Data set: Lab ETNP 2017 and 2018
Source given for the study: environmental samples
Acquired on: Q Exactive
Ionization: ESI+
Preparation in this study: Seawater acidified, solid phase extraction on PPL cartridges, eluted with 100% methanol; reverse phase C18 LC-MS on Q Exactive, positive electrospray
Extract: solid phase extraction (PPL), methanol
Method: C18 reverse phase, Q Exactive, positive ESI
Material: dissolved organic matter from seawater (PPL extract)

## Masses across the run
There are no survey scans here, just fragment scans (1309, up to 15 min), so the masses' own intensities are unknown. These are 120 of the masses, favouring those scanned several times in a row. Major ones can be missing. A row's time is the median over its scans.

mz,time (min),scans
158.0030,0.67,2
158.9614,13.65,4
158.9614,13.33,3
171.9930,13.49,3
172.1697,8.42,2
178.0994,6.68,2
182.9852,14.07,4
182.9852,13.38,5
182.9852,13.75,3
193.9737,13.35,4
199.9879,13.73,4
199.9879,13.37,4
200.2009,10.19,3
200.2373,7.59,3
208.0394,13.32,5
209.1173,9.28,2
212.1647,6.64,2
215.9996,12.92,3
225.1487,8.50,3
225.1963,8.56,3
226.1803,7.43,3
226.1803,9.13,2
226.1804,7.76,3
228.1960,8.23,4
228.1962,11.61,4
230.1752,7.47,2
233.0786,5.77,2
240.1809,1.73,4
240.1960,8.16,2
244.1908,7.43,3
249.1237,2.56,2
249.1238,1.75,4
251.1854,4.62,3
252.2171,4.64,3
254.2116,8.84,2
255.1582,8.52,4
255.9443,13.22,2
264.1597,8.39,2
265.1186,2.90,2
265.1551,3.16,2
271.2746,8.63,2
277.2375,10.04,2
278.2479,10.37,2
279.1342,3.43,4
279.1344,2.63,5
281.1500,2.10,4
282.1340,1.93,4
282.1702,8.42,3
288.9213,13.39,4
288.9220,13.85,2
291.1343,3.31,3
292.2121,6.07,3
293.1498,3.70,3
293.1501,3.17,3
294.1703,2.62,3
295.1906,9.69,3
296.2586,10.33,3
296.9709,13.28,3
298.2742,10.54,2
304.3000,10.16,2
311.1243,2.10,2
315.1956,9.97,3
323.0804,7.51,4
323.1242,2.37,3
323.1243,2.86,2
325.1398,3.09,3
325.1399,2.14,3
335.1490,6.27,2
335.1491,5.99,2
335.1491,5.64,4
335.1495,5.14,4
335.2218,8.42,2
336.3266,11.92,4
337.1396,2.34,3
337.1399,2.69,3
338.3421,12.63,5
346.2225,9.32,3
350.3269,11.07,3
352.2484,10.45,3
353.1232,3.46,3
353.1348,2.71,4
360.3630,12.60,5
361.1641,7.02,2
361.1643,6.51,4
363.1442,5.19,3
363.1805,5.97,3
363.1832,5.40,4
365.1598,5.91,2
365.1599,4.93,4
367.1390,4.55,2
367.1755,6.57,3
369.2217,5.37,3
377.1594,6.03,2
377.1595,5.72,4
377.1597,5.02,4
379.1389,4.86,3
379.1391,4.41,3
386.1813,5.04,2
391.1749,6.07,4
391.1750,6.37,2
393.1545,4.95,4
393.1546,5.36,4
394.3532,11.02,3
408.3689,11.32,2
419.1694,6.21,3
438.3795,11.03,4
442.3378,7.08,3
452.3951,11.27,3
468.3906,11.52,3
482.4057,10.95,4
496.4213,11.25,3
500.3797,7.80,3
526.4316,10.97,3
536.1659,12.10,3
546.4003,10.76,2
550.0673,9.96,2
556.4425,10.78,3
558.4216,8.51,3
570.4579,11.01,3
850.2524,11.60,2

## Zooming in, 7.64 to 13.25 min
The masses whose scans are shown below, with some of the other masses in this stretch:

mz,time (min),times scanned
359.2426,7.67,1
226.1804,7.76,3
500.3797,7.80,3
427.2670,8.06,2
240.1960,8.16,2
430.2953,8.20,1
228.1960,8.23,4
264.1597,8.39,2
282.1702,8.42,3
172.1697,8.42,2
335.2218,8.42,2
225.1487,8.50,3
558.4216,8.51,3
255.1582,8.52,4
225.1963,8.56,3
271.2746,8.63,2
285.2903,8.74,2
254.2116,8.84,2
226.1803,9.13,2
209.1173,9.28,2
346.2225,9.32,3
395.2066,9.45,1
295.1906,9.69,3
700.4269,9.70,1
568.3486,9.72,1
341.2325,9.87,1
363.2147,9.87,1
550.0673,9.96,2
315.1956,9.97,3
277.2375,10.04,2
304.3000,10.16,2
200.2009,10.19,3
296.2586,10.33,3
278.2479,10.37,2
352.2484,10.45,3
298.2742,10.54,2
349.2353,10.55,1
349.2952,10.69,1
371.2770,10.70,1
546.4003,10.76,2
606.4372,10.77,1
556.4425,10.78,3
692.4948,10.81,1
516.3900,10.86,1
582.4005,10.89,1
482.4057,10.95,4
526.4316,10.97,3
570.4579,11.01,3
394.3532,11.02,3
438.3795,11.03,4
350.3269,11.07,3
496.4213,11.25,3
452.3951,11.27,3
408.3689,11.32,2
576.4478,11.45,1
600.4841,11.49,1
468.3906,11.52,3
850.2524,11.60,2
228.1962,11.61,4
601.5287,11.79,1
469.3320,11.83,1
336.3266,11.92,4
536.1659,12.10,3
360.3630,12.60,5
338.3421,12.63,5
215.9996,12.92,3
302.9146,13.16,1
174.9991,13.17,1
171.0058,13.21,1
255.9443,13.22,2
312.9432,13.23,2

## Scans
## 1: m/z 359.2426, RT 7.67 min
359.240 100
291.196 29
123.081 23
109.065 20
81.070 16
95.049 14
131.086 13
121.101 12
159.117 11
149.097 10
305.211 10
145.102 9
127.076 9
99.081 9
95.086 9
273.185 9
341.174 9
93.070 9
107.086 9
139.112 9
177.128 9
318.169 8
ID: Mass differences fit 3 H2O to 305.211. Formula candidates: C19H35O6+ 0.83. Top candidate: [M+H]+ of C19H34O6. Assuming C19H35O6+: assigned product ions: 305.211 C19H29O3+, 291.196 C18H27O3+, 273.185 C18H25O2+, 177.128 C12H17O+, 159.117 C12H15+, 149.097 C10H13O+, 145.102 C11H13+, 139.112 C9H15O+, 131.086 C10H11+, 127.076 C7H11O2+, 123.081 C8H11O+, 121.101 C9H13+, 109.065 C7H9O+, 107.086 C8H11+, 99.081 C6H11O+, 95.086 C7H11+, 95.049 C6H7O+, 93.070 C7H9+, 81.070 C6H9+.

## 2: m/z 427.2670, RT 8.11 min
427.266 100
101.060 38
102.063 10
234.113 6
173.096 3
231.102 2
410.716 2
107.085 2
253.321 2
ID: Ion C21H40NaO7+, likely [M+Na]+ of C21H40O7; structure open. Likely class: Fatty Acyls. This ion alone may not settle the call.
Peaks: 101.060 C5H9O2+; 107.085 C8H11+; 173.096 C12H13O+; 427.266 C21H40NaO7+ precursor

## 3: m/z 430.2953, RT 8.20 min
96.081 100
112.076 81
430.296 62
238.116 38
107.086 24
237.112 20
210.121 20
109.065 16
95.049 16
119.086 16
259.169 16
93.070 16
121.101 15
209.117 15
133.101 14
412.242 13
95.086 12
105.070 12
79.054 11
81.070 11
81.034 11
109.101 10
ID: The ion is C26H40NO4+. This scan alone may not settle the call.
Peaks: 79.054 C6H7+; 81.034 C5H5O+; 81.070 C6H9+; 93.070 C7H9+; 95.049 C6H7O+; 95.086 C7H11+; 96.081 C6H10N+; 105.070 C8H9+; 107.086 C8H11+; 109.065 C7H9O+; 109.101 C8H13+; 112.076 C6H10NO+; 119.086 C9H11+; 121.101 C9H13+; 133.101 C10H13+; 209.117 C12H17O3+; 237.112 C13H17O4+ loss of C13H23N; 259.169 C17H23O2+ loss of C9H17NO2; 430.296 C26H40NO4+ precursor

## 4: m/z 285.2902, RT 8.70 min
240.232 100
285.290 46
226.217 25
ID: Ion C17H37N2O+, likely [M+H]+ of C17H36N2O; structure open.
Possible structures for C17H36N2O [M+H]+ (probability): N-[3-(Dimethylamino)propyl]dodecanamide, CCCCCCCCCCCC(=O)NCCCN(C)C: 0.17; other: 0.83
Peaks: 226.217 C14H28NO+ loss of C3H9N; 240.232 C15H30NO+ loss of C2H7N; 285.290 C17H37N2O+ precursor

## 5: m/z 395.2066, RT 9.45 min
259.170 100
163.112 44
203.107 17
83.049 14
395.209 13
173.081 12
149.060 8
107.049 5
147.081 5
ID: Ion formula probably C21H31O7+.
Peaks: 83.049 C5H7O+; 107.049 C7H7O+; 147.081 C10H11O+; 149.060 C9H9O2+; 163.112 C11H15O+; 173.081 C8H13O4+; 203.107 C13H15O2+ loss of C8H16O5; 259.170 C17H23O2+ loss of C4H8O5; 395.209 C21H31O7+ precursor

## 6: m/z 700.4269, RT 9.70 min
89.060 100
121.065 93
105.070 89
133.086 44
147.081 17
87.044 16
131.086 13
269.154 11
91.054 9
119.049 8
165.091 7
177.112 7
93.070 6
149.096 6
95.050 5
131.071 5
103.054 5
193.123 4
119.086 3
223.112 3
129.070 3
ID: Ion C36H62NO12+, likely [M+NH4]+ of C36H58O12; structure open.
Peaks: 87.044 C4H7O2+; 89.060 C4H9O2+; 91.054 C7H7+; 93.070 C7H9+; 95.050 C6H7O+; 103.054 C8H7+; 105.070 C8H9+; 119.049 C8H7O+; 121.065 C8H9O+; 131.071 C6H11O3+; 131.086 C10H11+; 133.086 C6H13O3+; 147.081 C10H11O+; 149.096 C10H13O+; 165.091 C10H13O2+; 177.112 C8H17O4+; 269.154 C18H21O2+

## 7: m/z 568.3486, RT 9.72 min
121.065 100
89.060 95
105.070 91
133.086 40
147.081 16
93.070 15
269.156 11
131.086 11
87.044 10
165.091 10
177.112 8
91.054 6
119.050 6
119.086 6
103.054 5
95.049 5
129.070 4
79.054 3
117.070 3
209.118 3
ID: Ion C30H50NO9+, likely [M+NH4]+ of C30H46O9; structure open.
Possible structures for C30H46O9 [M+NH4]+ (probability): CC(c1ccccc1)c1ccc(OCCOCCOCCOCCOCCOCCOCCOCCO)cc1 (in silico): 0.10; other: 0.90
Peaks: 87.044 C4H7O2+; 89.060 C4H9O2+; 91.054 C7H7+; 93.070 C7H9+; 95.049 C6H7O+; 103.054 C8H7+; 105.070 C8H9+; 119.050 C8H7O+; 119.086 C9H11+; 121.065 C8H9O+; 131.086 C10H11+; 133.086 C6H13O3+; 147.081 C10H11O+; 165.091 C10H13O2+; 177.112 C8H17O4+

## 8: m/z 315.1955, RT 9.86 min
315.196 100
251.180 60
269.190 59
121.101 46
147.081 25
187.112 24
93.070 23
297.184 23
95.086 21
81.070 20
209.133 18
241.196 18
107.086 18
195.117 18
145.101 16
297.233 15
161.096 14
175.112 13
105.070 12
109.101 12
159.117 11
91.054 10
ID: Level 3: related to the [M+H-H2O]+ ion of 7-hydroxy-1,4a-dimethyl-9-oxo-7-propan-2-yl-2,3,4,4b,5,6,10,10a-octahydrophenanthrene-1-carboxylic acid, CC(C)C1(O)C=C2C(=O)CC3C(C)(C(=O)O)CCCC3(C)C2CC1, with -H2 (-2.0157 Da). That gives C20H27O3+. Treat the relationship as a lead only.
Peaks: 81.070 C6H9+; 91.054 C7H7+; 93.070 C7H9+; 95.086 C7H11+; 105.070 C8H9+; 107.086 C8H11+; 109.101 C8H13+; 121.101 C9H13+ loss of C11H14O3; 145.101 C11H13+ loss of C9H14O3; 147.081 C10H11O+ loss of C10H16O2; 159.117 C12H15+ loss of C8H12O3; 161.096 C11H13O+ loss of C9H14O2; 175.112 C12H15O+ loss of C8H12O2; 187.112 C13H15O+ loss of C7H12O2; 195.117 C15H15+ loss of C5H12O3; 209.133 C16H17+ loss of C4H10O3; 241.196 C18H25+ loss of C2H2O3; 251.180 C19H23+ loss of CH2O2 + H2O; 269.190 C19H25O+ loss of CH2O2; 297.184 C20H25O2+ loss of H2O; 315.196 C20H27O3+ precursor

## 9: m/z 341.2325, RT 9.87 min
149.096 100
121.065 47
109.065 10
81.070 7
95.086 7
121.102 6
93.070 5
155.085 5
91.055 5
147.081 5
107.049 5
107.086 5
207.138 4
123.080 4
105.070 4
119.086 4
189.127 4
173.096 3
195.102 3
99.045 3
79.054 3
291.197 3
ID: Ion formula probably C19H33O5+.
Peaks: 81.070 C6H9+; 91.055 C7H7+; 93.070 C7H9+; 95.086 C7H11+; 107.049 C7H7O+; 107.086 C8H11+; 109.065 C7H9O+; 121.065 C8H9O+; 121.102 C9H13+; 123.080 C8H11O+; 147.081 C10H11O+; 149.096 C10H13O+ loss of C9H20O4; 155.085 C12H11+; 207.138 C13H19O2+ loss of C6H14O3

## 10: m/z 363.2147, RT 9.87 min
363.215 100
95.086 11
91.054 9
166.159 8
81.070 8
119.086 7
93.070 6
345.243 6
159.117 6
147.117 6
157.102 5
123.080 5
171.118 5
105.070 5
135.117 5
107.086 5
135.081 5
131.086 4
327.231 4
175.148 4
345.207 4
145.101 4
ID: The ion is C19H32NaO5+. This ion alone may not settle the call.
Peaks: 81.070 C6H9+; 91.054 C7H7+; 93.070 C7H9+; 95.086 C7H11+; 105.070 C8H9+; 107.086 C8H11+; 119.086 C9H11+; 123.080 C8H11O+; 131.086 C10H11+; 135.081 C9H11O+; 135.117 C10H15+; 145.101 C11H13+; 147.117 C11H15+; 157.102 C12H13+; 159.117 C12H15+; 171.118 C13H15+; 175.148 C13H19+ loss of C6H13NaO5; 363.215 C19H32NaO5+ precursor

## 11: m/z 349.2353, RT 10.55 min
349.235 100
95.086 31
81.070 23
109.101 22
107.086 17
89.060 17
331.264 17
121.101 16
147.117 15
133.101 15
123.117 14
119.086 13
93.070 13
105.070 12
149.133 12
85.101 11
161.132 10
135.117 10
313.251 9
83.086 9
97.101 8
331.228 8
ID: The ion is C19H34NaO4+. This ion alone may not settle the call.
Peaks: 81.070 C6H9+; 83.086 C6H11+; 85.101 C6H13+; 93.070 C7H9+; 95.086 C7H11+; 97.101 C7H13+; 105.070 C8H9+; 107.086 C8H11+; 109.101 C8H13+; 119.086 C9H11+; 121.101 C9H13+; 123.117 C9H15+; 133.101 C10H13+; 135.117 C10H15+; 147.117 C11H15+; 149.133 C11H17+; 161.132 C12H17+; 349.235 C19H34NaO4+ precursor

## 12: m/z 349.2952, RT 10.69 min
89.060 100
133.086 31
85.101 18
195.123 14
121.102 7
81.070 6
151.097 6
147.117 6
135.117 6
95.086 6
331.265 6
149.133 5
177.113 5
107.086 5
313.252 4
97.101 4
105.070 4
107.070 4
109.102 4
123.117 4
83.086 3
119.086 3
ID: Tentatively 2-[2-[2-(2-undecoxyethoxy)ethoxy]ethoxy]ethanol, CCCCCCCCCCCOCCOCCOCCOCCO or a related isomer (C19H40O5, [M+H]+). Likely class: Organooxygen compounds.
Peaks: 81.070 C6H9+; 85.101 C6H13+; 95.086 C7H11+; 97.101 C7H13+; 107.086 C8H11+; 121.102 C9H13+; 135.117 C10H15+; 147.117 C11H15+; 149.133 C11H17+; 151.097 C6H15O4+ loss of C13H26O; 195.123 C8H19O5+ loss of C11H22

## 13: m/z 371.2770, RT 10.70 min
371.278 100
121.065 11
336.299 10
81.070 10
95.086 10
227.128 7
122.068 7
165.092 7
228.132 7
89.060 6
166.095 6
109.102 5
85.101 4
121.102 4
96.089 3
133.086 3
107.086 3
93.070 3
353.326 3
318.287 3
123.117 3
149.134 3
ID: Comes out with scan 12, and together they fit one molecule, C19H40O5, as [M+H]+ there and [M+Na]+ here. The ion is then C19H40NaO5+.
Peaks: 81.070 C6H9+; 85.101 C6H13+; 93.070 C7H9+; 95.086 C7H11+; 107.086 C8H11+; 109.102 C8H13+; 121.065 C8H9O+; 121.102 C9H13+; 123.117 C9H15+; 149.134 C11H17+; 371.278 C19H40NaO5+ precursor

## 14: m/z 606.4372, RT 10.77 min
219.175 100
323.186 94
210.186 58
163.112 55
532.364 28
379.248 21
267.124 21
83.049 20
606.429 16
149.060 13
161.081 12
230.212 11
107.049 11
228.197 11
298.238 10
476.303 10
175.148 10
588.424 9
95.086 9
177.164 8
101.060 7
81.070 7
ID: Ion C35H60NO7+, likely [M+H]+ of C35H59NO7; structure open.
Peaks: 81.070 C6H9+; 83.049 C5H7O+; 95.086 C7H11+; 101.060 C5H9O2+; 107.049 C7H7O+; 149.060 C9H9O2+; 161.081 C7H13O4+; 163.112 C11H15O+; 175.148 C13H19+; 177.164 C13H21+; 210.186 C13H24NO+; 219.175 C15H23O+; 228.197 C13H26NO2+; 230.212 C13H28NO2+; 267.124 C14H19O5+; 298.238 C17H32NO3+; 323.186 C18H27O5+; 379.248 C22H35O5+; 532.364 C31H50NO6+ loss of C4H10O

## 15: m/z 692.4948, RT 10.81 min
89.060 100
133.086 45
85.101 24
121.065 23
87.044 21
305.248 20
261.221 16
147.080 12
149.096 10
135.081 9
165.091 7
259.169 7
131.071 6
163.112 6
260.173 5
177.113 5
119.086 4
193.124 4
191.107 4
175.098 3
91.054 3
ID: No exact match. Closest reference: Nonoxynol-9, CCCCCCCCCc1ccc(OCCOCCOCCOCCOCCOCCOCCOCCOCCO)cc1 ([M+NH4]+ 634.4525), shifted by +58.0419 (+C3H6O). Formula C36H66O11, [M+NH4]+. The scaffold is a hypothesis.
Peaks: 85.101 C6H13+; 87.044 C4H7O2+; 89.060 C4H9O2+; 91.054 C7H7+; 119.086 C9H11+; 121.065 C8H9O+; 131.071 C6H11O3+; 133.086 C6H13O3+; 135.081 C9H11O+; 147.080 C10H11O+; 149.096 C10H13O+; 163.112 C11H15O+; 165.091 C10H13O2+; 175.098 C8H15O4+; 177.113 C8H17O4+; 191.107 C12H15O2+; 305.248 C20H33O2+

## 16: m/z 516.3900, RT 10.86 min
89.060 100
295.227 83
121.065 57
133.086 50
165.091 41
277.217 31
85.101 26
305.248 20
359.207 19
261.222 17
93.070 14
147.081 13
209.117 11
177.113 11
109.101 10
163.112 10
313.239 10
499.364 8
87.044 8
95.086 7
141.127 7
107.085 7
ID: The ion is C28H54NO7+.
Peaks: 85.101 C6H13+; 87.044 C4H7O2+; 93.070 C7H9+; 95.086 C7H11+; 107.085 C8H11+; 109.101 C8H13+; 121.065 C8H9O+; 141.127 C9H17O+; 147.081 C10H11O+; 163.112 C11H15O+; 165.091 C10H13O2+; 209.117 C12H17O3+; 261.222 C18H29O+; 277.217 C18H29O2+; 295.227 C18H31O3+; 313.239 C18H33O4+; 359.207 C18H31O7+ loss of C10H23N; 499.364 C28H51O7+ loss of NH3

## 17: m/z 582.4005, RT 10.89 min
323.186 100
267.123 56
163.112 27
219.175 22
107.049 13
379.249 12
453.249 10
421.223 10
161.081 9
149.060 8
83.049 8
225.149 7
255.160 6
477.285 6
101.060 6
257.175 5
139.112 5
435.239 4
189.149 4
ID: Ion C32H56NO8+, likely [M+NH4]+ of C32H52O8; structure open.
Peaks: 83.049 C5H7O+; 101.060 C5H9O2+; 107.049 C7H7O+; 139.112 C9H15O+; 149.060 C9H9O2+; 161.081 C7H13O4+; 163.112 C11H15O+; 219.175 C15H23O+; 225.149 C13H21O3+; 255.160 C14H23O4+; 257.175 C14H25O4+; 267.123 C14H19O5+; 323.186 C18H27O5+; 379.249 C22H35O5+; 453.249 C24H37O8+ loss of C8H19N

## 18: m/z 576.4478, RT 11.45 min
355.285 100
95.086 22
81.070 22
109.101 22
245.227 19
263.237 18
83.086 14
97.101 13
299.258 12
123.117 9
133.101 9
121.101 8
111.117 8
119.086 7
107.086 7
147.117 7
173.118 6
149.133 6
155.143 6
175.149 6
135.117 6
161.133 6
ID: Ion C31H62NO8+, likely [M+NH4]+ of C31H58O8; structure open.
Peaks: 81.070 C6H9+; 83.086 C6H11+; 95.086 C7H11+; 97.101 C7H13+; 107.086 C8H11+; 109.101 C8H13+; 111.117 C8H15+; 119.086 C9H11+; 121.101 C9H13+; 123.117 C9H15+; 133.101 C10H13+; 135.117 C10H15+; 147.117 C11H15+; 149.133 C11H17+; 155.143 C10H19O+; 161.133 C12H17+; 173.118 C9H17O3+; 175.149 C13H19+; 245.227 C18H29+; 263.237 C18H31O+; 299.258 C18H35O3+; 355.285 C21H39O4+

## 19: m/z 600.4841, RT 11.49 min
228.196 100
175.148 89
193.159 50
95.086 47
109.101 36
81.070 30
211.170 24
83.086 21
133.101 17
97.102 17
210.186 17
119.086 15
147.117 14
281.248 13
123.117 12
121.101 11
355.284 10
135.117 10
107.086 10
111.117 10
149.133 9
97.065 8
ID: The ion is best explained as C34H66NO7+.
Peaks: 81.070 C6H9+; 83.086 C6H11+; 95.086 C7H11+; 97.065 C6H9O+; 97.102 C7H13+; 107.086 C8H11+; 109.101 C8H13+; 111.117 C8H15+; 119.086 C9H11+; 121.101 C9H13+; 123.117 C9H15+; 133.101 C10H13+; 135.117 C10H15+; 147.117 C11H15+; 149.133 C11H17+; 175.148 C13H19+; 193.159 C13H21O+; 210.186 C13H24NO+; 211.170 C13H23O2+; 228.196 C13H26NO2+; 281.248 C18H33O2+; 355.284 C21H39O4+

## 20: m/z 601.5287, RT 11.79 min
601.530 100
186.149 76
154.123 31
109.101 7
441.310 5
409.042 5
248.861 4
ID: Fragments with one fitting formula: 154.123 C9H16NO+, 109.101 C8H13+.

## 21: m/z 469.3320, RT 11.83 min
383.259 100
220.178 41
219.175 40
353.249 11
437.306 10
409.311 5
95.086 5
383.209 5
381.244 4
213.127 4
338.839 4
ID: The ion is C30H45O4+.
Peaks: 95.086 C7H11+; 219.175 C15H23O+; 383.259 C25H35O3+ loss of C5H10O; 409.311 C28H41O2+ loss of C2H4O2; 437.306 C29H41O3+ loss of CH4O

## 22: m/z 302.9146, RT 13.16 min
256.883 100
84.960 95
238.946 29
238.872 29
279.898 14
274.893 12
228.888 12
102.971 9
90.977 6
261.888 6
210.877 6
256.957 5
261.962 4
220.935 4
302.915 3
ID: Likely inorganic or metal-containing ion.

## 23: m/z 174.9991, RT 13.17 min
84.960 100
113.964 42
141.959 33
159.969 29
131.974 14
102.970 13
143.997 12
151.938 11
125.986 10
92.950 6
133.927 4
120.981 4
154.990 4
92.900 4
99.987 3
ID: Likely inorganic or metal-containing ion.

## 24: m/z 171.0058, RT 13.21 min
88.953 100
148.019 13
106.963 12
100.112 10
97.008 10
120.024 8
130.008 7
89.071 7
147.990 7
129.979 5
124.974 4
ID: No annotation.

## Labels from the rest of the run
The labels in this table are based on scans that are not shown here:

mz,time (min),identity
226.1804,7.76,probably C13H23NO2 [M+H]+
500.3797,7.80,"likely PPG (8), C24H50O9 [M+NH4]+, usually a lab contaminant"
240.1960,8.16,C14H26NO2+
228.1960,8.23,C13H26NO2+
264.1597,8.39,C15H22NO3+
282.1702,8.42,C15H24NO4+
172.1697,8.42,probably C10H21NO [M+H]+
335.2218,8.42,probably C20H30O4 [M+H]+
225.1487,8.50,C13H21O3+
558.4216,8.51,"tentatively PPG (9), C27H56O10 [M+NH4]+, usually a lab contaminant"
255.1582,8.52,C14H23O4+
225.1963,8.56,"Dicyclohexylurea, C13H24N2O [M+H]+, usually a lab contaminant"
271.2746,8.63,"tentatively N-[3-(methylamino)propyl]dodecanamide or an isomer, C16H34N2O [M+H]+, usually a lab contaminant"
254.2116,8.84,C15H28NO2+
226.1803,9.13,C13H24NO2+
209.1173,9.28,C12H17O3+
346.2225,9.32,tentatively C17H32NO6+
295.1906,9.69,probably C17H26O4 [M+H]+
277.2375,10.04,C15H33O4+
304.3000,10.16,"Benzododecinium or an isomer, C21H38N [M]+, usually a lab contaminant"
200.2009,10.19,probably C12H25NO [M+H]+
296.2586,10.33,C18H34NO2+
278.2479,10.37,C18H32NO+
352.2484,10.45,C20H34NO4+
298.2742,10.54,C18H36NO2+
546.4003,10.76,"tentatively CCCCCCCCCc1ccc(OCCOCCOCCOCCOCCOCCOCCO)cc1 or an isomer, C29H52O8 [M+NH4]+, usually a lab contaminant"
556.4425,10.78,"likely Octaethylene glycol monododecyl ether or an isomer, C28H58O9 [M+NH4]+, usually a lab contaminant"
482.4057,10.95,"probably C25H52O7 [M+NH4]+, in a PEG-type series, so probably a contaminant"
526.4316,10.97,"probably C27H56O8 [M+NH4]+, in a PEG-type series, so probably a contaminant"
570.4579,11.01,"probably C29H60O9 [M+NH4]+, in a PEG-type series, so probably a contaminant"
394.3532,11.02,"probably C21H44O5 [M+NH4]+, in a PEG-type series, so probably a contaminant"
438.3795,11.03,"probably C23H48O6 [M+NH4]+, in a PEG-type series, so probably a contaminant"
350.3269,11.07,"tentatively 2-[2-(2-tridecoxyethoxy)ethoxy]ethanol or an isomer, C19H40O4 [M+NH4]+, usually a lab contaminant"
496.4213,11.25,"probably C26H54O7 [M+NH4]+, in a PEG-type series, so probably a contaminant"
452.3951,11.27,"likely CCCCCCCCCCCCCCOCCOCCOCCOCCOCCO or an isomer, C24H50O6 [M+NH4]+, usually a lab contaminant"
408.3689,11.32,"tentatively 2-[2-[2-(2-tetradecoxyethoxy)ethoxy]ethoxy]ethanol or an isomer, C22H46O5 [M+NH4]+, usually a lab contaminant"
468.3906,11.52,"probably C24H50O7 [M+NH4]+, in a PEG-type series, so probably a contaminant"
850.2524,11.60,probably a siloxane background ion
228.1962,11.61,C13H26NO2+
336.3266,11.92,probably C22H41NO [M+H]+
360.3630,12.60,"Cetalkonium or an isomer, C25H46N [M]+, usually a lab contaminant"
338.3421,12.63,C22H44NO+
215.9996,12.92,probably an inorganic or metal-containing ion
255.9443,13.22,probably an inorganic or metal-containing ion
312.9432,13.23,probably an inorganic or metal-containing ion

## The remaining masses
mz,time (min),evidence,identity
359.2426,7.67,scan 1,not assigned
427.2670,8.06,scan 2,probably C21H40O7 [M+Na]+
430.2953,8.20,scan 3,probably C26H40NO4+
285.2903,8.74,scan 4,probably C17H36N2O [M+H]+
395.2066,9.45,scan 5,tentatively C21H31O7+
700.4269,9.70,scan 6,"probably C36H58O12 [M+NH4]+, in a PEG-type series, so probably a contaminant"
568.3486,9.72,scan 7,"probably C30H46O9 [M+NH4]+, in a PEG-type series, so probably a contaminant"
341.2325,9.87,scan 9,tentatively C19H33O5+
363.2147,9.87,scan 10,probably C19H32NaO5+
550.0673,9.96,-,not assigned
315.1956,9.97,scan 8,C20H27O3+
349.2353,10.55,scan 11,probably C19H34NaO4+
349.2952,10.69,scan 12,"tentatively 2-[2-[2-(2-undecoxyethoxy)ethoxy]ethoxy]ethanol or an isomer, C19H40O5 [M+H]+, usually a lab contaminant"
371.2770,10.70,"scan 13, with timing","probably [M+Na]+ of the molecule that gives 349.2952 (C19H40O5), usually a lab contaminant"
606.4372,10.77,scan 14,probably C35H59NO7 [M+H]+
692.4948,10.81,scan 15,probably C36H66O11 [M+NH4]+
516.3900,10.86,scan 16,C28H54NO7+
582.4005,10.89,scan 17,probably C32H52O8 [M+NH4]+
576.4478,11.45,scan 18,probably C31H58O8 [M+NH4]+
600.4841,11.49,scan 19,C34H66NO7+
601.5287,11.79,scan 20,not assigned
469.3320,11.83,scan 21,C30H45O4+
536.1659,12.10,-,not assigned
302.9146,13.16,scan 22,probably an inorganic or metal-containing ion
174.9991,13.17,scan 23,probably an inorganic or metal-containing ion
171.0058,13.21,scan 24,not assigned

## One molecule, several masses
- At 10.69 min, 2 masses probably come from one molecule, tentatively 2-[2-[2-(2-undecoxyethoxy)ethoxy]ethoxy]ethanol or an isomer (C19H40O5), usually a lab contaminant: 349.2952 [M+H]+ and 371.2770 [M+Na]+.